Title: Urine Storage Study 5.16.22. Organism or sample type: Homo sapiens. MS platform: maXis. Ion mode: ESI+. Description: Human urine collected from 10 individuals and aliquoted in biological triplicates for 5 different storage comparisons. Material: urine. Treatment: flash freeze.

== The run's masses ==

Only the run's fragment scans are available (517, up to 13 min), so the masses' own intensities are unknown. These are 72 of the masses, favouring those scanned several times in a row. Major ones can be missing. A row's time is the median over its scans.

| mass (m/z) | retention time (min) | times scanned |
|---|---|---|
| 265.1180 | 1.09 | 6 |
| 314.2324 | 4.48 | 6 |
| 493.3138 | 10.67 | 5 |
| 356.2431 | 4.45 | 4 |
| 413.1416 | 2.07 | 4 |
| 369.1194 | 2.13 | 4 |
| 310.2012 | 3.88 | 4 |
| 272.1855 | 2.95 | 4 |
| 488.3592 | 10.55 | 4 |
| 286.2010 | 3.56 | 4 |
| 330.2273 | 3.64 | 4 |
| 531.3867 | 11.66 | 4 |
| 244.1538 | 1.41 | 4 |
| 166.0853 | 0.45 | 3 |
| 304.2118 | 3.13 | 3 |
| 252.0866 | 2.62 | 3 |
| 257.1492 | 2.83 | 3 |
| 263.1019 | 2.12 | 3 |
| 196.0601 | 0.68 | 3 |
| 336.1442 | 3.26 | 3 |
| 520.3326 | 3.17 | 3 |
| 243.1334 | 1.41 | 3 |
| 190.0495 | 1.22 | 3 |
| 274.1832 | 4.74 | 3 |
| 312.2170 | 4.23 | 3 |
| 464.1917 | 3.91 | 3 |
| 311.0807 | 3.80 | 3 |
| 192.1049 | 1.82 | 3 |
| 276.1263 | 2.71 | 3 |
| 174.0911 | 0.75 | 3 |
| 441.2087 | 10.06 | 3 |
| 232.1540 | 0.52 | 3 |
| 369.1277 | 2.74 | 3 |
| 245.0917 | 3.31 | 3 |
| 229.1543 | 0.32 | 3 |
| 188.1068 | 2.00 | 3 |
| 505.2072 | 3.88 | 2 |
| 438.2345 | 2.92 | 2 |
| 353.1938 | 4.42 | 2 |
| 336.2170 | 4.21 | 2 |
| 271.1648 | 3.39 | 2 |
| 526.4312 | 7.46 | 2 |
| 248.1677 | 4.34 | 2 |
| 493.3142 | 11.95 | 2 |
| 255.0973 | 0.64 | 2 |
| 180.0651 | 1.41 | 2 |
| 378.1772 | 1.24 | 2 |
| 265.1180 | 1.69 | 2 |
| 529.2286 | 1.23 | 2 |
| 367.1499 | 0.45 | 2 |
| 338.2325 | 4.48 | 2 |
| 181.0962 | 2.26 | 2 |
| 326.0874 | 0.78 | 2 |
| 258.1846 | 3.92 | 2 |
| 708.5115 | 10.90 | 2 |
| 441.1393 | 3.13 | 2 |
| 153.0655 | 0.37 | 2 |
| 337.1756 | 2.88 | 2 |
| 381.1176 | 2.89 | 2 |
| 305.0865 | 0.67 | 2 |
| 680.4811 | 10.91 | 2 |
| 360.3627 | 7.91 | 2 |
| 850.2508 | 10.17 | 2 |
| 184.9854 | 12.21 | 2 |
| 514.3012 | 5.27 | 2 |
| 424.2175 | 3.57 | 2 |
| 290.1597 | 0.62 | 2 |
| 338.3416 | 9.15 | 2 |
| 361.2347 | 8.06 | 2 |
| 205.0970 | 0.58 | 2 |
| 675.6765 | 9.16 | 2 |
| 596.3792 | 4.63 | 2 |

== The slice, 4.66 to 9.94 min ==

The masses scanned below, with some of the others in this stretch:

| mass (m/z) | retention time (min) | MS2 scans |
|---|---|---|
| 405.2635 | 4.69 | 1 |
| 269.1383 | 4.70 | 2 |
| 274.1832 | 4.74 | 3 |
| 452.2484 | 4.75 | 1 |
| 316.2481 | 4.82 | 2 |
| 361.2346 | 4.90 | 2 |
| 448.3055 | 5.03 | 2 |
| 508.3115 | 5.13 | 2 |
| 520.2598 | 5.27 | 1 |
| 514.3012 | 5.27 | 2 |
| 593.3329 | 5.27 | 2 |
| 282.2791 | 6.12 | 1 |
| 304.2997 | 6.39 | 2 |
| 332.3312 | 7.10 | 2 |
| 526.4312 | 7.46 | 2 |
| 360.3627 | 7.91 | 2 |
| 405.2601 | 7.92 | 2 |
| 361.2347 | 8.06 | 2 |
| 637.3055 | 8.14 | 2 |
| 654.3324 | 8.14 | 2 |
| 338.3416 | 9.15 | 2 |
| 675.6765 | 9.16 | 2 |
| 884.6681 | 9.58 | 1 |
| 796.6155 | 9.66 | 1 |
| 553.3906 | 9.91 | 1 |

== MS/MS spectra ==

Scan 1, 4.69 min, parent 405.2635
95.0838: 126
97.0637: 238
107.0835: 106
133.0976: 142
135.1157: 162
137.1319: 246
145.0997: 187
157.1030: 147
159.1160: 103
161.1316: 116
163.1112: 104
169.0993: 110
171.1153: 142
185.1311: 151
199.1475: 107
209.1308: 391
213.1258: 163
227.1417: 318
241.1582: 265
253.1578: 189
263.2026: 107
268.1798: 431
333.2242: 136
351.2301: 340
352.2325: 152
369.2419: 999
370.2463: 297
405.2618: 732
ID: [M+H]+ of C24H36O5; a weak lead is 7alpha,12alpha-dihydroxy-3-oxochol-4-en-24-oate, CC(CCC(=O)O)C1CCC2C3C(O)CC4=CC(=O)CCC4(C)C3CC(O)C12C or something close to it. Likely class: Steroids and steroid derivatives.
Candidates for C24H36O5 [M+H]+, with the chance of each:
- 36% 7alpha,12alpha-dihydroxy-3-oxochol-4-en-24-oate, CC(CCC(=O)O)C1CCC2C3C(O)CC4=CC(=O)CCC4(C)C3CC(O)C12C
- 12% 3alpha,12alpha-Dihydroxy-6-oxo-5beta-chol-7-en-24-oic Acid, CC(CCC(=O)O)C1CCC2C3=CC(=O)C4CC(O)CCC4(C)C3CC(O)C21C
- 52% none of these
Peak assignments:
- 405.2618 = precursor
- 369.2419 = C24H33O3+ loss of 2 H2O
- 351.2301 = C24H31O2+ loss of 3 H2O
- 268.1798 = C19H24O+•
- 241.1582 = C17H21O+
- 227.1417 = C16H19O+
- 213.1258 = C15H17O+
- 209.1308 = C16H17+
- 199.1475 = C15H19+
- 185.1311 = C14H17+
- 171.1153 = C13H15+
- 163.1112 = C11H15O+
- 161.1316 = C12H17+
- 159.1160 = C12H15+
- 145.0997 = C11H13+
- 137.1319 = C10H17+
- 135.1157 = C10H15+
- 97.0637 = C6H9O+

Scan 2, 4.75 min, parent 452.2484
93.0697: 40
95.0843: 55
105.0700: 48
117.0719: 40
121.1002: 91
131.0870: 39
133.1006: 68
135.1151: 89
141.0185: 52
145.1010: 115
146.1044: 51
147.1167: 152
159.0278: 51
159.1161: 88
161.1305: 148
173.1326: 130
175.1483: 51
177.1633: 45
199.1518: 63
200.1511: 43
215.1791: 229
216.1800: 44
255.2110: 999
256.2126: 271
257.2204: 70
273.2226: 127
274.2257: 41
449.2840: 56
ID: Low-mass fragments fit 159.1161 C12H15+, 147.1167 C11H15+, 145.1010 C11H13+, 133.1006 C10H13+, 121.1002 C9H13+, 95.0843 C7H11+.

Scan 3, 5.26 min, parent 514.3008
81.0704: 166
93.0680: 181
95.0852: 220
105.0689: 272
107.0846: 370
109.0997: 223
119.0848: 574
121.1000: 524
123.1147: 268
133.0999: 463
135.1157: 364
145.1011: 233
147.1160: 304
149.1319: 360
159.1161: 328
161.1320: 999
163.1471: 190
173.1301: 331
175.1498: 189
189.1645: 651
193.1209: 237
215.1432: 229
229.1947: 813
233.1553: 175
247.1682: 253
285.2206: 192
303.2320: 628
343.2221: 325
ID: Low-mass fragments fit 163.1471 C12H19+, 161.1320 C12H17+, 159.1161 C12H15+, 149.1319 C11H17+, 147.1160 C11H15+, 145.1011 C11H13+, 135.1157 C10H15+, 133.0999 C10H13+, 121.1000 C9H13+, 119.0848 C9H11+, 107.0846 C8H11+, 105.0689 C8H9+, 95.0852 C7H11+.

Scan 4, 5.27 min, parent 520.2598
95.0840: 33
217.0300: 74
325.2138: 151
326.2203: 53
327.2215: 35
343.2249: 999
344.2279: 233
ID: Best ion formula, uncertain: C26H40NaO9+. The selected precursor is its M+1 isotope peak.

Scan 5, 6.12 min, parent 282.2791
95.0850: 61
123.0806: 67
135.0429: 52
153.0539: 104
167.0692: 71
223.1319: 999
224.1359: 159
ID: Best ion formula, uncertain: C18H36NO+. Another ion of the same compound would help confirm this. Much of the strong signal is not assigned to this ion.

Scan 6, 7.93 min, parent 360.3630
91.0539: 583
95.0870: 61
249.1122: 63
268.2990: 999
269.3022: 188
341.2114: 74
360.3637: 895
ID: Low-mass fragments fit 91.0539 C7H7+. Often a marker: 91.0539 (benzyl or tropylium); isomers are possible. Ranked ion formulas (unconfirmed): C25H46N+, score 0.41.

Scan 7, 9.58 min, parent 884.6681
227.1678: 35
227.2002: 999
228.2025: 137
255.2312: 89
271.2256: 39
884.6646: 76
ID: Likely CCCCCCCCCCCC(=O)OCCOCCOCCOCCOCCOCCOCCOCCOCCOCCOCCOC(=O)CCCCCCCCCCC or a close isomer (C46H90O14, [M+NH4]+). Likely class: Glycerolipids.
Peak assignments:
- 884.6646 = precursor
- 255.2312 = C16H31O2+
- 227.2002 = C14H27O2+

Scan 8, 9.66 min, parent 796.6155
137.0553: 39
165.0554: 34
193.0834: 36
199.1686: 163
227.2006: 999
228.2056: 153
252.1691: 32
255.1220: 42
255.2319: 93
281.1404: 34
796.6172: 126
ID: [M+NH4]+ of C42H82O12; a weak lead is CCCCCCCCCCCC(=O)OCCOCCOCCOCCOCCOCCOCCOCCOCCOC(=O)CCCCCCCCCCC or something close to it.
Peak assignments:
- 796.6172 = precursor
- 255.2319 = C16H31O2+
- 255.1220 = C13H19O5+
- 227.2006 = C14H27O2+
- 199.1686 = C12H23O2+

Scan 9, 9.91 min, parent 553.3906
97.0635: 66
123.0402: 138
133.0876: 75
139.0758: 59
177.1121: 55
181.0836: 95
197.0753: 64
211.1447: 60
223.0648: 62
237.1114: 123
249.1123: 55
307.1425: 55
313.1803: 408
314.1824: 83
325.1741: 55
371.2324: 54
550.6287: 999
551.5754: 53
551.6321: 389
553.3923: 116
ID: Best ion formula, uncertain: C30H58NaO5S+. Much of the strong signal is not assigned to this ion.

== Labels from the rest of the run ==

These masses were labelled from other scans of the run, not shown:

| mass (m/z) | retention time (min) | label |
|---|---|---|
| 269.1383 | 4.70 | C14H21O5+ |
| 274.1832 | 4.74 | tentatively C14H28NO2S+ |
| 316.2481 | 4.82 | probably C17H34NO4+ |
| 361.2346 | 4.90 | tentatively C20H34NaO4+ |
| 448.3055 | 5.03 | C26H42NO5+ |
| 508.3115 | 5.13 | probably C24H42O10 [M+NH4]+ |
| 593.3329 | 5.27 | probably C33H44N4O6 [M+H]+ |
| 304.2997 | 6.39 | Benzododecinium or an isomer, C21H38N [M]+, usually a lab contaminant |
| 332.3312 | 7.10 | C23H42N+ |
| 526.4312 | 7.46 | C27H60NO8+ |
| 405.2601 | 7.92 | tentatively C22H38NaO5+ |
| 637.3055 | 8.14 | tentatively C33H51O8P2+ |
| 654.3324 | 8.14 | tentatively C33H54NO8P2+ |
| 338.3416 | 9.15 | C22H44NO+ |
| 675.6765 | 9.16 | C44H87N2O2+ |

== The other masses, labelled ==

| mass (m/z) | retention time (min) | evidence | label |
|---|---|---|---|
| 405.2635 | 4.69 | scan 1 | tentatively 7alpha,12alpha-dihydroxy-3-oxochol-4-en-24-oate or an isomer, C24H36O5 [M+H]+ |
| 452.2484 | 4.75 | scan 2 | unassigned |
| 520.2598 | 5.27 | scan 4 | perhaps an isotope peak of C26H40NaO9+ |
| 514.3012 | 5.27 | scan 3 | unassigned |
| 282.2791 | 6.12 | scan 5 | tentatively C18H36NO+ (the spectrum may be mixed) |
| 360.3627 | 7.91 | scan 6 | unassigned |
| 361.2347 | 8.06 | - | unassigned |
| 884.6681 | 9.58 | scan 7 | likely CCCCCCCCCCCC(=O)OCCOCCOCCOCCOCCOCCOCCOCCOCCOCCOCCOC(=O)CCCCCCCCCCC or an isomer, C46H90O14 [M+NH4]+, usually a lab contaminant |
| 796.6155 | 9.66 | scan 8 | tentatively CCCCCCCCCCCC(=O)OCCOCCOCCOCCOCCOCCOCCOCCOCCOC(=O)CCCCCCCCCCC or an isomer, C42H82O12 [M+NH4]+, usually a lab contaminant |
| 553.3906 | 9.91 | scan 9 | tentatively C30H58NaO5S+ (the spectrum may be mixed) |